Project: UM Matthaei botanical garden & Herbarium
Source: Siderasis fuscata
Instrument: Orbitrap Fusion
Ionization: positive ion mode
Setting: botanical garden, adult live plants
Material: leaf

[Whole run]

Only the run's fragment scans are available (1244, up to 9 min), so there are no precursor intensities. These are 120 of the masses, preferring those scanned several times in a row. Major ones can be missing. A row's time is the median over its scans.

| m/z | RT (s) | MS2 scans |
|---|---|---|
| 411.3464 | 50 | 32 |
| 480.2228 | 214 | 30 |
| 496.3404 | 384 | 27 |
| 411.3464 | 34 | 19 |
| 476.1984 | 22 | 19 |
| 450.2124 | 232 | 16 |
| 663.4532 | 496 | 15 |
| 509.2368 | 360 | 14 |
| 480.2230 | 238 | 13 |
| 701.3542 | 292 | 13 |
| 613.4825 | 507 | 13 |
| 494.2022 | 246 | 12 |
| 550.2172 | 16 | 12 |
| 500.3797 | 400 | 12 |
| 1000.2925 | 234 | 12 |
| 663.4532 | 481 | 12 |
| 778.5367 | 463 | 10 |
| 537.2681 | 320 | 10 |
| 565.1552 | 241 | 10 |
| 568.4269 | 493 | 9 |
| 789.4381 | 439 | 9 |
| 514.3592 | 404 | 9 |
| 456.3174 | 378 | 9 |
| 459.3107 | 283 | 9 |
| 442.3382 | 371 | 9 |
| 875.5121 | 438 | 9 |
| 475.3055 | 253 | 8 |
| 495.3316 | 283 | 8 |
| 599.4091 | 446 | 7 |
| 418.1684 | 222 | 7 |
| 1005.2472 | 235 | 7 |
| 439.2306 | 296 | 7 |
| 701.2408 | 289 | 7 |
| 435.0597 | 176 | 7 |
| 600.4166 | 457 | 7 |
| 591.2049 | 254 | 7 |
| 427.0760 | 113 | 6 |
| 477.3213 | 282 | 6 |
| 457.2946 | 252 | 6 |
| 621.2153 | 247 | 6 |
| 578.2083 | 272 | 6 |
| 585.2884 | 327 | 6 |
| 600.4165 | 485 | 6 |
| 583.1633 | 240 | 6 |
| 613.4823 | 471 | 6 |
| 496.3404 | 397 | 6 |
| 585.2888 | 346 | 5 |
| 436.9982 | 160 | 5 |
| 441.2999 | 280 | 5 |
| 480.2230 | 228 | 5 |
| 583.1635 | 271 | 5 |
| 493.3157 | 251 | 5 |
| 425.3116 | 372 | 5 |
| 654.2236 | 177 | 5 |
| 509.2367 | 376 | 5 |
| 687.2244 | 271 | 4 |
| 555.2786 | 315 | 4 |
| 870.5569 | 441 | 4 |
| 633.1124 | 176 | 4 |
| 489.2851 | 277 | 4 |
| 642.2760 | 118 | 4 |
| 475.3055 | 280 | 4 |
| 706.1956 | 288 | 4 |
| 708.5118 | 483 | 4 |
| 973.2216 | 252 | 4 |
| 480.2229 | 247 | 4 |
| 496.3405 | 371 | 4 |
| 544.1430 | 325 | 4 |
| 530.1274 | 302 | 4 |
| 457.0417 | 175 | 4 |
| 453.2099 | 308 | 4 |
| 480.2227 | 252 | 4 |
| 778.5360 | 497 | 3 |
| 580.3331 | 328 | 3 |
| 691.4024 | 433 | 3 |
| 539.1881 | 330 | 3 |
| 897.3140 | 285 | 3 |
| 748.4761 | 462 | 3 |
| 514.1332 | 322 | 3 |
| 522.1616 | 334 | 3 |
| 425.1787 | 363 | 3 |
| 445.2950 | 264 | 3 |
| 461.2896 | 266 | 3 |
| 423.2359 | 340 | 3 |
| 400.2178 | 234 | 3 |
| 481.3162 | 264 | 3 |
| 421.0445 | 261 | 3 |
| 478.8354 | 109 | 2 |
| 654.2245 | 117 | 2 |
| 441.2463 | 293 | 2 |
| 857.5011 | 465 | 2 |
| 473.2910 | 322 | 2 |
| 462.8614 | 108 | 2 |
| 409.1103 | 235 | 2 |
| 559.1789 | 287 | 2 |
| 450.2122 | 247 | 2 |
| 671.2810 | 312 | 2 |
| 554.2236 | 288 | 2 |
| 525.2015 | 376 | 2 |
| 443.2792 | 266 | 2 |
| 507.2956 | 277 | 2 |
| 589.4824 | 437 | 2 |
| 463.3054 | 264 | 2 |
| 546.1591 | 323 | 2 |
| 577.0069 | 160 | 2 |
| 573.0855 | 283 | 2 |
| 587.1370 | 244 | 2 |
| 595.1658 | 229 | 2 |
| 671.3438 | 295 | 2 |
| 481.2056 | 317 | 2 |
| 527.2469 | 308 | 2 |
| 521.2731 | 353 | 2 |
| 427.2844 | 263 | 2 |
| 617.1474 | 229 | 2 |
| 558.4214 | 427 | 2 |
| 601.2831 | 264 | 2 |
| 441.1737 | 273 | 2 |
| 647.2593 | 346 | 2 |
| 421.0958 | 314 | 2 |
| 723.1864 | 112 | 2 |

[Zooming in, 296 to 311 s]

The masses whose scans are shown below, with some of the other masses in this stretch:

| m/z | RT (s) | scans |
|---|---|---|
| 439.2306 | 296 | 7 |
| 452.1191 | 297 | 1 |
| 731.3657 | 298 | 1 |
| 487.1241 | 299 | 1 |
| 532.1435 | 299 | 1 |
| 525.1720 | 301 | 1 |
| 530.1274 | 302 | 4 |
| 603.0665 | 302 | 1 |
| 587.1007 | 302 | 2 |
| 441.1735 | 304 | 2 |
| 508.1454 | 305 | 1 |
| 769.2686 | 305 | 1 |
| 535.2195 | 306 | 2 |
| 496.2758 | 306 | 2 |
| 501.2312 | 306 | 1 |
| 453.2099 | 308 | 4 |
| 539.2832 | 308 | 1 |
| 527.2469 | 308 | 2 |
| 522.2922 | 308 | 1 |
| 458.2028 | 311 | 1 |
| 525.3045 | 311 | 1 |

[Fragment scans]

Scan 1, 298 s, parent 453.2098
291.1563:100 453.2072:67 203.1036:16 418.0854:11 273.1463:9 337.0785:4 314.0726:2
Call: Best ion formula, uncertain: C21H34NaO9+.
Assigned peaks:
  m/z 203.1036 C11H16NaO2+
  m/z 273.1463 C15H22NaO3+ loss of C6H12O6
  m/z 291.1563 C15H24NaO4+ loss of C6H10O5
  m/z 453.2072 C21H34NaO9+ precursor

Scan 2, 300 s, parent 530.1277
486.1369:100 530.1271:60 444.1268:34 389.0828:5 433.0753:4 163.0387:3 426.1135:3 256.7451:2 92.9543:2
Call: Candidate ion formulas, none certain: C23H25NNaO12+ 0.53; C18H29NO15P+ 0.34. Top candidate: [M+Na]+ of C23H25NO12. Assuming C23H25NNaO12+: fragments: 486.1369 C22H25NNaO10+, 444.1268 C20H23NNaO9+, 389.0828 C17H18NaO9+. Precursor loses CO2 to 486.1369, C3H2O3 to 444.1268.

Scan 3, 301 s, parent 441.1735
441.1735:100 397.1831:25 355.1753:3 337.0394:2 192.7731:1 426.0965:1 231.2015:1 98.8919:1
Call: Best ion formula, uncertain: C19H30NaO10+.
Assigned peaks:
  m/z 355.1753 C18H27O7+ loss of CH3NaO3
  m/z 397.1831 C18H30NaO8+ loss of CO2
  m/z 441.1735 C19H30NaO10+ precursor

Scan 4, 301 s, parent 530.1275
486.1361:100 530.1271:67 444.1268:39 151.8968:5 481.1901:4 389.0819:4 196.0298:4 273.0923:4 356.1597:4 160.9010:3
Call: Precursor loses CO2 to 486.1361, C3H2O3 to 444.1268.

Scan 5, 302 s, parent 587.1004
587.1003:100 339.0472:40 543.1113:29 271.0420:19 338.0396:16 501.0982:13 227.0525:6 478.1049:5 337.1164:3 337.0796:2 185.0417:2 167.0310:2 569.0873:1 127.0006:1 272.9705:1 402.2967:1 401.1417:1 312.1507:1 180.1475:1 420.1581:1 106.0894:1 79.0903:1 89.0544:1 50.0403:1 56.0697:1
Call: Likely formula C25H24O15 ([M+Na]+, ion C25H24NaO15+). Class: Flavonoids.
Chance of each structure for C25H24O15 [M+Na]+:
  Isorhamnetin 3-(6''-malonylglucoside), COc1cc(-c2oc3cc(O)cc(O)c3c(=O)c2OC2OC(COC(=O)CC(=O)O)C(O)C(O)C2O)ccc1O: 23%
  COc1cc(O)c2c(=O)c(OC3OC(COC(=O)CC(=O)O)C(O)C(O)C3O)c(-c3ccc(O)c(O)c3)oc2c1 (in silico): 9%
  COc1ccc(-c2oc3cc(O)cc(O)c3c(=O)c2OC2OC(COC(=O)CC(=O)O)C(O)C(O)C2O)cc1O (in silico): 3%
  none of these: 65%
Assigned peaks:
  m/z 167.0310 C6H8NaO4+
  m/z 185.0417 C6H10NaO5+
  m/z 227.0525 C8H12NaO6+
  m/z 271.0420 C9H12NaO8+
  m/z 338.0396 C16H11NaO7+•
  m/z 339.0472 C16H12NaO7+
  m/z 543.1113 C24H24NaO13+ loss of CO2
  m/z 587.1003 C25H24NaO15+ precursor

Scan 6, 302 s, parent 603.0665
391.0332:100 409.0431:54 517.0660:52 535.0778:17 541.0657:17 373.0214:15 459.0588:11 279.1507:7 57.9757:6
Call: Candidate ion formulas, none certain: C23H23O17S+ 0.22. Precursor loses C3H2O3 to 517.0660.

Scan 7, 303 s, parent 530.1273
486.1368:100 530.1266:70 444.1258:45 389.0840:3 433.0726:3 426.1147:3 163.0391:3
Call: Candidate ion formulas, none certain: C23H25NNaO12+ 0.54; C29H24NO7S+ 0.12. Top candidate: [M+Na]+ of C23H25NO12. Assuming C23H25NNaO12+: assigned ions: 486.1368 C22H25NNaO10+, 444.1258 C20H23NNaO9+. Precursor loses CO2 to 486.1368, C3H2O3 to 444.1258.

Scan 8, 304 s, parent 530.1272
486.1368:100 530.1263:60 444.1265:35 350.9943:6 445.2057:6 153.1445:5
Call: Precursor loses CO2 to 486.1368, C3H2O3 to 444.1265.

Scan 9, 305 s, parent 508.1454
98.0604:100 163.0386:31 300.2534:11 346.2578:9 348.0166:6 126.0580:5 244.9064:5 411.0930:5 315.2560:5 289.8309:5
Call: Best ion formula, uncertain: C23H26NO12+. Another ion of the same compound would help confirm this.
Assigned peaks:
  m/z 98.0604 C5H8NO+
  m/z 163.0386 C9H7O3+
  m/z 411.0930 C18H19O11+ loss of C5H7NO

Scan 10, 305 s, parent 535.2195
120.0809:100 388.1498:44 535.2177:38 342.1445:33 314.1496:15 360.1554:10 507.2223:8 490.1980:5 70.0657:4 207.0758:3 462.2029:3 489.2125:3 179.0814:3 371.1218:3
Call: Best ion formula, uncertain: C28H31N4O7+.
Assigned peaks:
  m/z 120.0809 C8H10N+
  m/z 314.1496 C17H20N3O3+
  m/z 342.1445 C18H20N3O4+ loss of C10H11NO3
  m/z 360.1554 C18H22N3O5+ loss of C10H9NO2
  m/z 388.1498 C19H22N3O6+ loss of C9H9NO
  m/z 490.1980 C27H28N3O6+ loss of CH3NO
  m/z 507.2223 C27H31N4O6+ loss of CO
  m/z 535.2177 C28H31N4O7+ precursor

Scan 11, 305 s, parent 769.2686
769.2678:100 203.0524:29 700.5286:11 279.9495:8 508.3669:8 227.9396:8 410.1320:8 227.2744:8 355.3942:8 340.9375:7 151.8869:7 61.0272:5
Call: Likely formula C37H46O16 ([M+Na]+, ion C37H46NaO16+). A better scan would help confirm this.
Assigned peaks:
  m/z 203.0524 C6H12NaO6+
  m/z 227.2744 C16H35+
  m/z 769.2678 C37H46NaO16+ precursor

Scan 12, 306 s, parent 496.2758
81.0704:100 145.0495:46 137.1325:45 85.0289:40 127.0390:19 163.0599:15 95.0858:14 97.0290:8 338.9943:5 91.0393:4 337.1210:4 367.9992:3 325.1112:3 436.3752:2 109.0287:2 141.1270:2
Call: Tentatively Jasminoside N, CC(C)=CCCC(C)=CCOC1OC(COC2OC(CO)C(O)C(O)C2O)C(O)C(O)C1O or a related isomer (C22H38O11, [M+NH4]+). Class: Prenol lipids.
Chance of each structure for C22H38O11 [M+NH4]+:
  Jasminoside N, CC(C)=CCCC(C)=CCOC1OC(COC2OC(CO)C(O)C(O)C2O)C(O)C(O)C1O: 12%
  C=CC(C)(CCC=C(C)C)OC1OC(CO)C(OC2OC(CO)C(O)C(O)C2O)C(O)C1O: 9%
  CC(C)=CCCC(C)=CCOC1OC(CO)C(OC2OC(CO)C(O)C(O)C2O)C(O)C1O: 6%
  C=CC(C)(CCC=C(C)C)OC1OC(COC2OC(CO)C(O)C(O)C2O)C(O)C(O)C1O (in silico): 3%
  none of these: 70%
Assigned peaks:
  m/z 81.0704 C6H9+
  m/z 85.0289 C4H5O2+
  m/z 91.0393 C3H7O3+
  m/z 95.0858 C7H11+
  m/z 97.0290 C5H5O2+
  m/z 127.0390 C6H7O3+
  m/z 137.1325 C10H17+
  m/z 145.0495 C6H9O4+
  m/z 163.0599 C6H11O5+

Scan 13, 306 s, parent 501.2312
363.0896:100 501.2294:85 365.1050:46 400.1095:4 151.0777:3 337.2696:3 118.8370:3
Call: Comes out with scan 12, and together they fit one molecule, C22H38O11, as [M+NH4]+ there and [M+Na]+ here. So this ion is probably C22H38NaO11+.
Assigned peaks:
  m/z 363.0896 C12H20NaO11+ loss of C10H18
  m/z 365.1050 C12H22NaO11+ loss of C10H16
  m/z 501.2294 C22H38NaO11+ precursor

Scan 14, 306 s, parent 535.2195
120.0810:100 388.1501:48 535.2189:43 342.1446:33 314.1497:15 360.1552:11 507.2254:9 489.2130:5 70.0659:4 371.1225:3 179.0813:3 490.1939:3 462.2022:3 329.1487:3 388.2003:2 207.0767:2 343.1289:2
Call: Best ion formula, uncertain: C28H31N4O7+.
Assigned peaks:
  m/z 120.0810 C8H10N+
  m/z 314.1497 C17H20N3O3+
  m/z 342.1446 C18H20N3O4+ loss of C10H11NO3
  m/z 360.1552 C18H22N3O5+ loss of C10H9NO2
  m/z 388.1501 C19H22N3O6+ loss of C9H9NO
  m/z 489.2130 C27H29N4O5+ loss of CH2O2
  m/z 507.2254 C27H31N4O6+ loss of CO
  m/z 535.2189 C28H31N4O7+ precursor

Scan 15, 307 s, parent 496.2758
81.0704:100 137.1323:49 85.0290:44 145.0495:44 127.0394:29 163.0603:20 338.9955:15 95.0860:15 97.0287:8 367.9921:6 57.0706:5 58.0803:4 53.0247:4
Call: Tentatively Jasminoside N, CC(C)=CCCC(C)=CCOC1OC(COC2OC(CO)C(O)C(O)C2O)C(O)C(O)C1O or a related isomer (C22H38O11, [M+NH4]+). Class: Prenol lipids.
Chance of each structure for C22H38O11 [M+NH4]+:
  Jasminoside N, CC(C)=CCCC(C)=CCOC1OC(COC2OC(CO)C(O)C(O)C2O)C(O)C(O)C1O: 12%
  C=CC(C)(CCC=C(C)C)OC1OC(CO)C(OC2OC(CO)C(O)C(O)C2O)C(O)C1O: 9%
  CC(C)=CCCC(C)=CCOC1OC(CO)C(OC2OC(CO)C(O)C(O)C2O)C(O)C1O: 6%
  C=CC(C)(CCC=C(C)C)OC1OC(COC2OC(CO)C(O)C(O)C2O)C(O)C(O)C1O (in silico): 3%
  none of these: 70%
Assigned peaks:
  m/z 57.0706 C4H9+
  m/z 81.0704 C6H9+
  m/z 85.0290 C4H5O2+
  m/z 95.0860 C7H11+
  m/z 97.0287 C5H5O2+
  m/z 127.0394 C6H7O3+
  m/z 137.1323 C10H17+
  m/z 145.0495 C6H9O4+
  m/z 163.0603 C6H11O5+

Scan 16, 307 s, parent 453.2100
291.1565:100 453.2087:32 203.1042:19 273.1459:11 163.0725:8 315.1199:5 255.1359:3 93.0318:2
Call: Best ion formula, uncertain: C21H34NaO9+.
Assigned peaks:
  m/z 163.0725 C8H12NaO2+
  m/z 203.1042 C11H16NaO2+
  m/z 273.1459 C15H22NaO3+ loss of C6H12O6
  m/z 291.1565 C15H24NaO4+ loss of C6H10O5
  m/z 453.2087 C21H34NaO9+ precursor

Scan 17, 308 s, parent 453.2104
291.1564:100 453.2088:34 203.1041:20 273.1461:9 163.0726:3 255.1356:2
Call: Best ion formula, uncertain: C21H34NaO9+.
Assigned peaks:
  m/z 203.1041 C11H16NaO2+
  m/z 273.1461 C15H22NaO3+ loss of C6H12O6
  m/z 291.1564 C15H24NaO4+ loss of C6H10O5
  m/z 453.2088 C21H34NaO9+ precursor

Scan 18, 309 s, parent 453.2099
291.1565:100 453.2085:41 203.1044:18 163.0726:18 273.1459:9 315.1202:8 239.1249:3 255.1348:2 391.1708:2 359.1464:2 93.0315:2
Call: Best ion formula, uncertain: C21H34NaO9+.
Assigned peaks:
  m/z 163.0726 C8H12NaO2+
  m/z 203.1044 C11H16NaO2+
  m/z 273.1459 C15H22NaO3+ loss of C6H12O6
  m/z 291.1565 C15H24NaO4+ loss of C6H10O5
  m/z 453.2085 C21H34NaO9+ precursor

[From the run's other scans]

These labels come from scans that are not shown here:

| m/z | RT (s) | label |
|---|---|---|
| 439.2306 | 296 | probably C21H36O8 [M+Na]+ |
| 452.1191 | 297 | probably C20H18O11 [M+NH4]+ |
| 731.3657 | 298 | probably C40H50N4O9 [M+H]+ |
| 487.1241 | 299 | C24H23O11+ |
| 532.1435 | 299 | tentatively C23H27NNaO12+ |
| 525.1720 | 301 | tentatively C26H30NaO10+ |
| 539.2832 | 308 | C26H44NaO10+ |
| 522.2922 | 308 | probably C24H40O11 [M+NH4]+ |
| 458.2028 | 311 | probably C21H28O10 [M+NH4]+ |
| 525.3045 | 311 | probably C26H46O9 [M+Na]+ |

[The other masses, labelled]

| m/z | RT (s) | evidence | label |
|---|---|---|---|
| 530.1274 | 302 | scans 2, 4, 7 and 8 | unknown |
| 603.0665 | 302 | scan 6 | unknown |
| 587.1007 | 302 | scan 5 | probably C25H24O15 [M+Na]+ |
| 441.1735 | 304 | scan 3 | tentatively C19H30NaO10+ |
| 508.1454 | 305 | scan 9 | tentatively C23H26NO12+ |
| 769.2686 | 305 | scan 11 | probably C37H46O16 [M+Na]+ |
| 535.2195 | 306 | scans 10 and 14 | tentatively C28H31N4O7+ |
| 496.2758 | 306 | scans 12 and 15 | tentatively Jasminoside N or an isomer, C22H38O11 [M+NH4]+ |
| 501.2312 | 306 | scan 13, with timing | probably [M+Na]+ of the molecule that gives 496.2758 (tentatively Jasminoside N or an isomer) |
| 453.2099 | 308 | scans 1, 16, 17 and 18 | tentatively C21H34NaO9+ |
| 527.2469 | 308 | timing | probably [M+Na]+ of the molecule that gives 522.2922 (C24H40O11) |

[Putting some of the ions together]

- At 306 s, 2 masses probably come from one molecule, tentatively Jasminoside N or an isomer (C22H38O11): 496.2758 [M+NH4]+ and 501.2312 [M+Na]+.
- At 308 s, 2 masses probably come from one molecule, C24H40O11: 522.2922 [M+NH4]+ and 527.2469 [M+Na]+.